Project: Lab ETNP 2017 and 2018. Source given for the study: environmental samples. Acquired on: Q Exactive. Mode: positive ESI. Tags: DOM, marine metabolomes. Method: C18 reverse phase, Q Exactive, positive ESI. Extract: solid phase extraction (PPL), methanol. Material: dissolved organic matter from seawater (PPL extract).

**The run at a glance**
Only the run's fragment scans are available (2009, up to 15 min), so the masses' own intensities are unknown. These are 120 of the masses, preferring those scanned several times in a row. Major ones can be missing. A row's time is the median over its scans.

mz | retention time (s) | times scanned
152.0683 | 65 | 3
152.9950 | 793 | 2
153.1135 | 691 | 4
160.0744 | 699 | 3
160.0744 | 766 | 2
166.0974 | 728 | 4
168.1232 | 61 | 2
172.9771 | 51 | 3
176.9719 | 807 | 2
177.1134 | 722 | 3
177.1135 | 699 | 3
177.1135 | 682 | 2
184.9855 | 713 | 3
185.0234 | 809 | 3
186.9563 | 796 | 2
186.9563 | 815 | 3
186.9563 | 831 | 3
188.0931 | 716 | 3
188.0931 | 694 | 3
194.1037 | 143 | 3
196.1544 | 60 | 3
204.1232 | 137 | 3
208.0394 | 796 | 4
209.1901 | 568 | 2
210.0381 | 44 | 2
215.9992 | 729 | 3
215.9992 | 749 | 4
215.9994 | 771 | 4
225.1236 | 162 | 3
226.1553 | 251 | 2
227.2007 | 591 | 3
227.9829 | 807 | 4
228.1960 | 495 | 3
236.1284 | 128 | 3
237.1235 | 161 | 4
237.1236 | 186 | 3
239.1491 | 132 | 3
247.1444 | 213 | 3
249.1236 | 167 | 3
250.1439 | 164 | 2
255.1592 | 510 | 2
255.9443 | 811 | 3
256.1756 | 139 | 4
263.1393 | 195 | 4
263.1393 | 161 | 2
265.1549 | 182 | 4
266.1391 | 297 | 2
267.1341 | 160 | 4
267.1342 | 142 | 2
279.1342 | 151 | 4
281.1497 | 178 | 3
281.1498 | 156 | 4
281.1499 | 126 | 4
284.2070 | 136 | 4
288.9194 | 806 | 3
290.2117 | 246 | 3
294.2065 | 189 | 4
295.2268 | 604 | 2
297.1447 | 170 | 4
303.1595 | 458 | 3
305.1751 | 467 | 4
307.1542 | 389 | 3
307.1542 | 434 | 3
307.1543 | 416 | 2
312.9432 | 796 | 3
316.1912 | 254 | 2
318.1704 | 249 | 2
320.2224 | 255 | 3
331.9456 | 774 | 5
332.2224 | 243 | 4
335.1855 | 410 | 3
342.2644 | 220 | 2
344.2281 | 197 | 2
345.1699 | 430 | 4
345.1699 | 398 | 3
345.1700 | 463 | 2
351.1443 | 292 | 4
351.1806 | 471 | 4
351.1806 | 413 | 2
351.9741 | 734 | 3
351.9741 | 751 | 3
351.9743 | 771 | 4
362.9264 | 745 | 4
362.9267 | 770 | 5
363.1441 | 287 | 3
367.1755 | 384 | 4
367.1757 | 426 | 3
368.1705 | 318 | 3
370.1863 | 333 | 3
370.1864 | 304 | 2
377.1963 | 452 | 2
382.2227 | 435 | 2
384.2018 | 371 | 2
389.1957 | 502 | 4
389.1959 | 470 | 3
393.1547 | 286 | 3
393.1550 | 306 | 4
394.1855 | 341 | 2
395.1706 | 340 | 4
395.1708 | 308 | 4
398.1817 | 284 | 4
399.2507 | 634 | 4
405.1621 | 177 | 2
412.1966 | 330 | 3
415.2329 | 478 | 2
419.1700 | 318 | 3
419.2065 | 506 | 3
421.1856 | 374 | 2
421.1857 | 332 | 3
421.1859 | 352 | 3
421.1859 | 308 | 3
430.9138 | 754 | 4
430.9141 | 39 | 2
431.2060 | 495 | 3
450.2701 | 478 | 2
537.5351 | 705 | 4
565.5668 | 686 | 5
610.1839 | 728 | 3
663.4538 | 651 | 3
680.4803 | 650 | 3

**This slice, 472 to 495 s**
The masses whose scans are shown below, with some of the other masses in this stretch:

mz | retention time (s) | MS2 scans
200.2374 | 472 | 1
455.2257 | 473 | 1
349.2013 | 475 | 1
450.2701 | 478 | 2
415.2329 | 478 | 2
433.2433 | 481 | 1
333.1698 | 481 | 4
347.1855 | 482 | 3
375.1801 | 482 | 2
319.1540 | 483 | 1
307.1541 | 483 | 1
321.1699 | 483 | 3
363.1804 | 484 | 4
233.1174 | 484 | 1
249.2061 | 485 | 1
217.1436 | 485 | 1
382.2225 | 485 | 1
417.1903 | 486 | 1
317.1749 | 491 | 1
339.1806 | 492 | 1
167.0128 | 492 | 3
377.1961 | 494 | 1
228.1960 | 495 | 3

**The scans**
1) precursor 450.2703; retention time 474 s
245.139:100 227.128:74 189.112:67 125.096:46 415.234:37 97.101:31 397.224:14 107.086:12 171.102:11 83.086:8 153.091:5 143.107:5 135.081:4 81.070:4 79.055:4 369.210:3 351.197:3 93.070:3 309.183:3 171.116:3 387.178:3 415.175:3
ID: Tentative composition C21H40NO9+.
Peak assignments:
81.070: C6H9+
83.086: C6H11+
97.101: C7H13+
107.086: C8H11+
125.096: C8H13O+
135.081: C9H11O+
143.107: C8H15O2+
153.091: C9H13O2+
171.102: C9H15O3+
189.112: C9H17O4+
227.128: C12H19O4+
245.139: C12H21O5+
415.234: C21H35O8+ (loss of H2O + NH3)

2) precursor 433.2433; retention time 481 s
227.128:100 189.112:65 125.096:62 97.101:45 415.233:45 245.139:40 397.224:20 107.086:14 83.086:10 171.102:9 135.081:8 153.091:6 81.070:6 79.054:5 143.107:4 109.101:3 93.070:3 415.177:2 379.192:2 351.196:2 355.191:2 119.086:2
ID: Reads as magnesium adduct ion (MgC18H39N3O5S+). Estimated probability 0.54.

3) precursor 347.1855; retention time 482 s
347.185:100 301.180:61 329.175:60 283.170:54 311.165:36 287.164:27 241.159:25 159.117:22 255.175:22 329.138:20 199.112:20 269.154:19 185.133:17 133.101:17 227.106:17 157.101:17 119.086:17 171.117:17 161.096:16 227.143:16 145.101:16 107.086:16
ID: The ion is C20H27O5+. Estimated probability 1.00.
Peak assignments:
107.086: C8H11+
119.086: C9H11+
133.101: C10H13+
145.101: C11H13+
157.101: C12H13+
159.117: C12H15+
161.096: C11H13O+
171.117: C13H15+
185.133: C14H17+
199.112: C14H15O+
227.106: C15H15O2+
227.143: C16H19O+
241.159: C17H21O+
255.175: C18H23O+ (loss of C2H4O4)
269.154: C18H21O2+ (loss of C2H6O3)
283.170: C19H23O2+ (loss of CH2O2 + H2O)
287.164: C18H23O3+ (loss of C2H4O2)
301.180: C19H25O3+ (loss of CH2O2)
311.165: C20H23O3+ (loss of 2 H2O)
329.175: C20H25O4+ (loss of H2O)
347.185: C20H27O5+ precursor

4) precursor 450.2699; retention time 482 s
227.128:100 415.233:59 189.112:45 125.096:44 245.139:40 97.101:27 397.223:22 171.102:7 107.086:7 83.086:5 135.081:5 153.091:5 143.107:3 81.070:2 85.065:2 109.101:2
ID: Tentative composition C21H40NO9+.
Peak assignments:
83.086: C6H11+
97.101: C7H13+
107.086: C8H11+
125.096: C8H13O+
135.081: C9H11O+
153.091: C9H13O2+
171.102: C9H15O3+
189.112: C9H17O4+
227.128: C12H19O4+
245.139: C12H21O5+
397.223: C21H33O7+ (loss of 2 H2O + NH3)
415.233: C21H35O8+ (loss of H2O + NH3)

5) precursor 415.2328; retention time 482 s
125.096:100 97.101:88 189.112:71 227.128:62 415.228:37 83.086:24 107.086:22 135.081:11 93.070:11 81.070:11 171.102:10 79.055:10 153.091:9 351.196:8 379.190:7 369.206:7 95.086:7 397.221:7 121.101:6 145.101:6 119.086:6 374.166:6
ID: The ion is C21H35O8+. Estimated probability 0.94.
Peak assignments:
79.055: C6H7+
81.070: C6H9+
83.086: C6H11+
93.070: C7H9+
95.086: C7H11+
97.101: C7H13+
107.086: C8H11+
119.086: C9H11+
121.101: C9H13+
125.096: C8H13O+
135.081: C9H11O+
145.101: C11H13+
153.091: C9H13O2+
171.102: C9H15O3+
189.112: C9H17O4+
227.128: C12H19O4+
397.221: C21H33O7+ (loss of H2O)
415.228: C21H35O8+ precursor

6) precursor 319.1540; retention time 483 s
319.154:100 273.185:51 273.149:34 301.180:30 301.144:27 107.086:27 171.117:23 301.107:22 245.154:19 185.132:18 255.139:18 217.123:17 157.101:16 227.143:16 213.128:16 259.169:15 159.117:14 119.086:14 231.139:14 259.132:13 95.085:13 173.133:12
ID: The ion is C18H23O5+. Estimated probability 1.00.
Peak assignments:
95.085: C7H11+
107.086: C8H11+
119.086: C9H11+
157.101: C12H13+
159.117: C12H15+
171.117: C13H15+
173.133: C13H17+
185.132: C14H17+
213.128: C15H17O+
217.123: C14H17O2+
227.143: C16H19O+ (loss of C2H4O4)
231.139: C15H19O2+ (loss of C3H4O3)
245.154: C16H21O2+ (loss of C2H2O3)
255.139: C17H19O2+ (loss of CH2O2 + H2O)
259.132: C16H19O3+ (loss of C2H4O2)
273.149: C17H21O3+ (loss of CH2O2)
301.144: C18H21O4+ (loss of H2O)
319.154: C18H23O5+ precursor

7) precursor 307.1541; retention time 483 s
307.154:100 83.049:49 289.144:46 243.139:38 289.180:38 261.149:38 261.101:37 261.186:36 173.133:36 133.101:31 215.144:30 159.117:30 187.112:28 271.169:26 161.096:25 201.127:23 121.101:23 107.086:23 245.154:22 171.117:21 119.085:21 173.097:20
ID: C17H23O5+; most likely C17H22O5 as [M+H]+. No structure assigned. Estimated probability 0.77.
Peak assignments:
83.049: C5H7O+
107.086: C8H11+
119.085: C9H11+
121.101: C9H13+
133.101: C10H13+
159.117: C12H15+
161.096: C11H13O+
171.117: C13H15+
173.097: C12H13O+
173.133: C13H17+
187.112: C13H15O+
201.127: C14H17O+
215.144: C15H19O+ (loss of C2H4O4)
243.139: C16H19O2+ (loss of CH2O2 + H2O)
245.154: C16H21O2+ (loss of CH2O3)
261.149: C16H21O3+ (loss of CH2O2)
289.144: C17H21O4+ (loss of H2O)
307.154: C17H23O5+ precursor

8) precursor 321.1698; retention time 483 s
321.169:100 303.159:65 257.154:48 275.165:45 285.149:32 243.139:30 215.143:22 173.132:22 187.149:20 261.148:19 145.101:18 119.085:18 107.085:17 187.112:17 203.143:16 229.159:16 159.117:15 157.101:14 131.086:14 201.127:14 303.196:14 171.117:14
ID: C18H25O5+; most likely C18H24O5 as [M+H]+. No structure assigned. Estimated probability 0.89.
Peak assignments:
107.085: C8H11+
119.085: C9H11+
131.086: C10H11+
145.101: C11H13+
157.101: C12H13+
159.117: C12H15+
171.117: C13H15+
173.132: C13H17+
187.112: C13H15O+
187.149: C14H19+
201.127: C14H17O+
203.143: C14H19O+
215.143: C15H19O+
229.159: C16H21O+ (loss of C2H4O4)
243.139: C16H19O2+ (loss of C2H6O3)
257.154: C17H21O2+ (loss of CH2O2 + H2O)
261.148: C16H21O3+ (loss of C2H4O2)
275.165: C17H23O3+ (loss of CH2O2)
285.149: C18H21O3+ (loss of 2 H2O)
303.159: C18H23O4+ (loss of H2O)
321.169: C18H25O5+ precursor

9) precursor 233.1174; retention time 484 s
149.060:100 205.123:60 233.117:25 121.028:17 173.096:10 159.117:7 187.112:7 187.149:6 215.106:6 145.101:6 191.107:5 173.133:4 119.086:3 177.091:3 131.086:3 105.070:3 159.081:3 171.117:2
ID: The ion is C14H17O3+. Estimated probability 1.00.
Peak assignments:
121.028: C7H5O2+
145.101: C11H13+ (loss of C3H4O3)
149.060: C9H9O2+ (loss of C5H8O)
159.117: C12H15+ (loss of C2H2O3)
173.096: C12H13O+ (loss of C2H4O2)
187.112: C13H15O+ (loss of CH2O2)
191.107: C12H15O2+ (loss of C2H2O)
205.123: C13H17O2+ (loss of CO)
233.117: C14H17O3+ precursor

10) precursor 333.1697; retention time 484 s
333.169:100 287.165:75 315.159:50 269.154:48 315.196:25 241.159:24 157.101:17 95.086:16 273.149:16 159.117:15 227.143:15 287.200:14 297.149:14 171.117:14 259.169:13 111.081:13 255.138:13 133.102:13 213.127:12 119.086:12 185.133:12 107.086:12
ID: The ion is C19H25O5+. Estimated probability 1.00.
Peak assignments:
95.086: C7H11+
107.086: C8H11+
111.081: C7H11O+
119.086: C9H11+
133.102: C10H13+
157.101: C12H13+
159.117: C12H15+
171.117: C13H15+
185.133: C14H17+
213.127: C15H17O+
227.143: C16H19O+
241.159: C17H21O+ (loss of C2H4O4)
255.138: C17H19O2+ (loss of C2H6O3)
259.169: C17H23O2+ (loss of C2H2O3)
269.154: C18H21O2+ (loss of CH2O2 + H2O)
273.149: C17H21O3+ (loss of C2H4O2)
287.165: C18H23O3+ (loss of CH2O2)
297.149: C19H21O3+ (loss of 2 H2O)
315.159: C19H23O4+ (loss of H2O)
333.169: C19H25O5+ precursor

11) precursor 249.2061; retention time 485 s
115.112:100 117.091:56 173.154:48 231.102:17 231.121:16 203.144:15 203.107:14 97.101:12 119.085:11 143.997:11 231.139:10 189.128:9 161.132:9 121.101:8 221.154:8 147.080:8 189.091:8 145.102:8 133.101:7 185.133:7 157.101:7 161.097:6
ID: C13H29O4+; most likely C13H28O4 as [M+H]+. No structure assigned. Estimated probability 0.97. Likely class: Organooxygen compounds.
Peak assignments:
97.101: C7H13+
115.112: C7H15O+
117.091: C6H13O2+
119.085: C9H11+
121.101: C9H13+
133.101: C10H13+
161.132: C12H17+
173.154: C10H21O2+ (loss of C3H8O2)

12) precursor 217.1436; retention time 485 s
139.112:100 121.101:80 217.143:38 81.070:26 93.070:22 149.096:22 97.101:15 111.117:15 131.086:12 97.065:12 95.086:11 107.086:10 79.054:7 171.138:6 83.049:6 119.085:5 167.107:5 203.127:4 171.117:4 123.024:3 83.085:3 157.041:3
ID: Formula C11H20O4, ion [M+H]+. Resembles 10-Methoxy-10-oxodecanoic acid (O=C(O)CCCCCCCCC(=O)OC) but not peak for peak; possibly an isomer. Lipid shorthand: FA 10:1;O2 methyl ester. (Organic acids and derivatives > Hydroxy acids and derivatives).
Peak assignments:
79.054: C6H7+
81.070: C6H9+
83.049: C5H7O+
83.085: C6H11+
93.070: C7H9+
95.086: C7H11+
97.065: C6H9O+
97.101: C7H13+
107.086: C8H11+
111.117: C8H15+
119.085: C9H11+
121.101: C9H13+
131.086: C10H11+
139.112: C9H15O+ (loss of C2H6O3)
149.096: C10H13O+
167.107: C10H15O2+
171.138: C10H19O2+ (loss of CH2O2)
203.127: C10H19O4+ (loss of CH2)
217.143: C11H21O4+ precursor

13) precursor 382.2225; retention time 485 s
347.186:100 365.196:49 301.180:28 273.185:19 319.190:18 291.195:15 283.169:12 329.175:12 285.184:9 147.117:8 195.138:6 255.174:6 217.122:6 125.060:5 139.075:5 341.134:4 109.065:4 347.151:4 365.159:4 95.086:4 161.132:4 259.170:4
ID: C20H32NO6+; most likely C20H28O6 as [M+NH4]+. No structure assigned. Estimated probability 0.97.
Peak assignments:
109.065: C7H9O+
125.060: C7H9O2+
139.075: C8H11O2+
147.117: C11H15+
195.138: C12H19O2+
217.122: C14H17O2+
255.174: C18H23O+
273.185: C18H25O2+
283.169: C19H23O2+
291.195: C18H27O3+ (loss of C2H5NO3)
301.180: C19H25O3+
319.190: C19H27O4+ (loss of CH5NO2)
329.175: C20H25O4+ (loss of 2 H2O + NH3)
347.186: C20H27O5+ (loss of H2O + NH3)
365.196: C20H29O6+ (loss of NH3)

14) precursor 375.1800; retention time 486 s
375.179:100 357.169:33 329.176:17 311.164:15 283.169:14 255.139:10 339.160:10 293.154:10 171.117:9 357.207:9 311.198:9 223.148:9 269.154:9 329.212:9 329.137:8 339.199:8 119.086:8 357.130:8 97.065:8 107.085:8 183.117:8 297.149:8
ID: The ion is C21H27O6+. Estimated probability 1.00.
Peak assignments:
97.065: C6H9O+
107.085: C8H11+
119.086: C9H11+
171.117: C13H15+
183.117: C14H15+
223.148: C17H19+
255.139: C17H19O2+
269.154: C18H21O2+
283.169: C19H23O2+ (loss of C2H4O4)
293.154: C20H21O2+
297.149: C19H21O3+ (loss of C2H6O3)
311.164: C20H23O3+ (loss of CH2O2 + H2O)
329.176: C20H25O4+ (loss of CH2O2)
339.160: C21H23O4+ (loss of 2 H2O)
357.169: C21H25O5+ (loss of H2O)
375.179: C21H27O6+ precursor

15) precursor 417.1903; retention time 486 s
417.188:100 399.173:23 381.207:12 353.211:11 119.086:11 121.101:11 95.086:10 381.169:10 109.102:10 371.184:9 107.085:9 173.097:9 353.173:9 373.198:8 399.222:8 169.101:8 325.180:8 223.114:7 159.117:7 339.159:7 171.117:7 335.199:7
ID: Neutral losses: 2 H2O to 381.169, CH2O2 to 371.184, CH2O2 + H2O to 353.173. Low-mass fragments fit 171.117 C13H15+, 169.101 C13H13+, 159.117 C12H15+, 121.101 C9H13+, 119.086 C9H11+, 109.102 C8H13+, 107.085 C8H11+, 95.086 C7H11+. No formula scored well. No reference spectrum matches.

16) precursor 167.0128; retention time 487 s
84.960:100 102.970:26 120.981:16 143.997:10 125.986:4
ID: Likely inorganic or metal-containing ion. Estimated probability 0.80.

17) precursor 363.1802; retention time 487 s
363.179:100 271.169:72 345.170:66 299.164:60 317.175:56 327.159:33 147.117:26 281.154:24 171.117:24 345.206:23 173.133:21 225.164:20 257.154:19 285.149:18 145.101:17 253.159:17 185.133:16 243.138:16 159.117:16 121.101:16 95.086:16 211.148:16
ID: C20H27O6+; most likely C20H26O6 as [M+H]+. No structure assigned. Estimated probability 0.88.
Peak assignments:
95.086: C7H11+
121.101: C9H13+
145.101: C11H13+
147.117: C11H15+
159.117: C12H15+
171.117: C13H15+
173.133: C13H17+
185.133: C14H17+
211.148: C16H19+
225.164: C17H21+
243.138: C16H19O2+
253.159: C18H21O+
257.154: C17H21O2+
271.169: C18H23O2+ (loss of C2H4O4)
281.154: C19H21O2+
285.149: C18H21O3+ (loss of C2H6O3)
299.164: C19H23O3+ (loss of CH2O2 + H2O)
317.175: C19H25O4+ (loss of CH2O2)
327.159: C20H23O4+ (loss of 2 H2O)
345.170: C20H25O5+ (loss of H2O)
363.179: C20H27O6+ precursor

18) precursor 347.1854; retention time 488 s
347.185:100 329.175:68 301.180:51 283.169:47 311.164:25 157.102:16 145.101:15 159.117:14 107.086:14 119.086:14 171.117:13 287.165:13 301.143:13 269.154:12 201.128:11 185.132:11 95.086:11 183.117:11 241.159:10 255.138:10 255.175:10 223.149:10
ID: The ion is C20H27O5+. Estimated probability 1.00.
Peak assignments:
95.086: C7H11+
107.086: C8H11+
119.086: C9H11+
145.101: C11H13+
157.102: C12H13+
159.117: C12H15+
171.117: C13H15+
183.117: C14H15+
185.132: C14H17+
201.128: C14H17O+
223.149: C17H19+
241.159: C17H21O+
255.138: C17H19O2+ (loss of C3H8O3)
255.175: C18H23O+ (loss of C2H4O4)
269.154: C18H21O2+ (loss of C2H6O3)
283.169: C19H23O2+ (loss of CH2O2 + H2O)
287.165: C18H23O3+ (loss of C2H4O2)
301.143: C18H21O4+ (loss of C2H6O)
301.180: C19H25O3+ (loss of CH2O2)
311.164: C20H23O3+ (loss of 2 H2O)
329.175: C20H25O4+ (loss of H2O)
347.185: C20H27O5+ precursor

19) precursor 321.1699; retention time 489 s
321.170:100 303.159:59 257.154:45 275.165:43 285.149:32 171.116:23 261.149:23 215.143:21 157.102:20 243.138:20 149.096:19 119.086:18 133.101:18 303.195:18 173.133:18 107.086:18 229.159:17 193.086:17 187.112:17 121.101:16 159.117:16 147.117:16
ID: The ion is C18H25O5+. Estimated probability 1.00.
Peak assignments:
107.086: C8H11+
119.086: C9H11+
121.101: C9H13+
133.101: C10H13+
147.117: C11H15+
149.096: C10H13O+
157.102: C12H13+
159.117: C12H15+
171.116: C13H15+
173.133: C13H17+
187.112: C13H15O+
193.086: C11H13O3+
215.143: C15H19O+
229.159: C16H21O+ (loss of C2H4O4)
243.138: C16H19O2+ (loss of C2H6O3)
257.154: C17H21O2+ (loss of CH2O2 + H2O)
261.149: C16H21O3+ (loss of C2H4O2)
275.165: C17H23O3+ (loss of CH2O2)
285.149: C18H21O3+ (loss of 2 H2O)
303.159: C18H23O4+ (loss of H2O)
321.170: C18H25O5+ precursor

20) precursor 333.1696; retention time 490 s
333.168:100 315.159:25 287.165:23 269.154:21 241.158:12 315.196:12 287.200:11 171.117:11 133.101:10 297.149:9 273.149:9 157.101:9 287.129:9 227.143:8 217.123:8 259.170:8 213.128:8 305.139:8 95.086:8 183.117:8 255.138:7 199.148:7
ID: The ion is C19H25O5+. Estimated probability 1.00.
Peak assignments:
95.086: C7H11+
133.101: C10H13+
157.101: C12H13+
171.117: C13H15+
183.117: C14H15+
199.148: C15H19+
213.128: C15H17O+
217.123: C14H17O2+
227.143: C16H19O+
241.158: C17H21O+ (loss of C2H4O4)
255.138: C17H19O2+ (loss of C2H6O3)
259.170: C17H23O2+ (loss of C2H2O3)
269.154: C18H21O2+ (loss of CH2O2 + H2O)
273.149: C17H21O3+ (loss of C2H4O2)
287.129: C17H19O4+ (loss of C2H6O)
287.165: C18H23O3+ (loss of CH2O2)
297.149: C19H21O3+ (loss of 2 H2O)
305.139: C17H21O5+ (loss of C2H4)
315.159: C19H23O4+ (loss of H2O)
333.168: C19H25O5+ precursor

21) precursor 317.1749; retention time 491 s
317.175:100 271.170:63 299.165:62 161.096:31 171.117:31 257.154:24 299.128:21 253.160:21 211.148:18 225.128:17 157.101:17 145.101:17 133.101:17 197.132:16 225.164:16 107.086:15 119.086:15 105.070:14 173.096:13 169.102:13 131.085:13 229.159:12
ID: The ion is C19H25O4+. Estimated probability 1.00.
Peak assignments:
105.070: C8H9+
107.086: C8H11+
119.086: C9H11+
131.085: C10H11+
133.101: C10H13+
145.101: C11H13+
157.101: C12H13+
161.096: C11H13O+
169.102: C13H13+
171.117: C13H15+
173.096: C12H13O+
197.132: C15H17+
211.148: C16H19+
225.128: C16H17O+ (loss of C3H8O3)
225.164: C17H21+ (loss of C2H4O4)
229.159: C16H21O+ (loss of C3H4O3)
253.160: C18H21O+ (loss of CH2O2 + H2O)
257.154: C17H21O2+ (loss of C2H4O2)
271.170: C18H23O2+ (loss of CH2O2)
299.165: C19H23O3+ (loss of H2O)
317.175: C19H25O4+ precursor

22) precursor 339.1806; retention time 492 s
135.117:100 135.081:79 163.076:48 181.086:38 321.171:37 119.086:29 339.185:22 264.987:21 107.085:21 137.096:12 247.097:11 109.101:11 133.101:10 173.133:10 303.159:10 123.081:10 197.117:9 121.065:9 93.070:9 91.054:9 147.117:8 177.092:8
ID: The ion is C18H27O6+. Estimated probability 1.00.
Peak assignments:
91.054: C7H7+
93.070: C7H9+
107.085: C8H11+
109.101: C8H13+
119.086: C9H11+
121.065: C8H9O+
123.081: C8H11O+
133.101: C10H13+
135.081: C9H11O+
135.117: C10H15+
137.096: C9H13O+
147.117: C11H15+
163.076: C10H11O2+
173.133: C13H17+
177.092: C11H13O2+
181.086: C10H13O3+
197.117: C11H17O3+
303.159: C18H23O4+ (loss of 2 H2O)
321.171: C18H25O5+ (loss of H2O)

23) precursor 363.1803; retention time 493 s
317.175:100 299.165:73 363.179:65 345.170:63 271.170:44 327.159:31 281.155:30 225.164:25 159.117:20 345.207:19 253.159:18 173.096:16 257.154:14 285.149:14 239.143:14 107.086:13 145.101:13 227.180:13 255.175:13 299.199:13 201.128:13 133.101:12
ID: C20H27O6+; most likely C20H26O6 as [M+H]+. No structure assigned. Estimated probability 0.90.
Peak assignments:
107.086: C8H11+
133.101: C10H13+
145.101: C11H13+
159.117: C12H15+
173.096: C12H13O+
201.128: C14H17O+
225.164: C17H21+
227.180: C17H23+
239.143: C17H19O+
253.159: C18H21O+
255.175: C18H23O+
257.154: C17H21O2+
271.170: C18H23O2+ (loss of C2H4O4)
285.149: C18H21O3+ (loss of C2H6O3)
299.165: C19H23O3+ (loss of CH2O2 + H2O)
317.175: C19H25O4+ (loss of CH2O2)
327.159: C20H23O4+ (loss of 2 H2O)
345.170: C20H25O5+ (loss of H2O)
363.179: C20H27O6+ precursor

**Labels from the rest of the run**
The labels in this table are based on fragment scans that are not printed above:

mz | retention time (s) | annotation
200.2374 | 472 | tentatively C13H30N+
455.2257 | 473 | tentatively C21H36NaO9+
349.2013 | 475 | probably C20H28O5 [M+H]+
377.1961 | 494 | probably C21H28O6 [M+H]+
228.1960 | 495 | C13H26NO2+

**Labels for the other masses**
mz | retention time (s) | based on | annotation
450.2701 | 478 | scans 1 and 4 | tentatively C21H40NO9+
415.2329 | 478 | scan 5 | C21H35O8+
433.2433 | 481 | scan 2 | probably a magnesium adduct ion
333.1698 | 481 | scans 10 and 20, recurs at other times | C19H25O5+ (perhaps background, or a peak's tail)
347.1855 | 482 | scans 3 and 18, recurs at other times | C20H27O5+ (perhaps background, or a peak's tail)
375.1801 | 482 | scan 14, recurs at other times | C21H27O6+ (perhaps background, or a peak's tail)
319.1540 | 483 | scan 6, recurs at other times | C18H23O5+ (perhaps background, or a peak's tail)
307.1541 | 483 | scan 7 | probably C17H22O5 [M+H]+
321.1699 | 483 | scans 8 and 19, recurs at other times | probably C18H24O5 [M+H]+ (perhaps background, or a peak's tail)
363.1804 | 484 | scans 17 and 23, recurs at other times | probably C20H26O6 [M+H]+ (perhaps background, or a peak's tail)
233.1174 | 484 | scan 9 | C14H17O3+
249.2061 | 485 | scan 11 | probably C13H28O4 [M+H]+
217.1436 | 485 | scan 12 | tentatively 10-Methoxy-10-oxodecanoic acid or an isomer, C11H20O4 [M+H]+, usually a lab contaminant
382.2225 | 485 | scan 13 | probably C20H28O6 [M+NH4]+
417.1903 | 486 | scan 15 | unknown
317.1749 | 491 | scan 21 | C19H25O4+
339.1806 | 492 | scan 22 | C18H27O6+
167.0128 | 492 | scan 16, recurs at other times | probably an inorganic or metal-containing ion (perhaps background, or a peak's tail)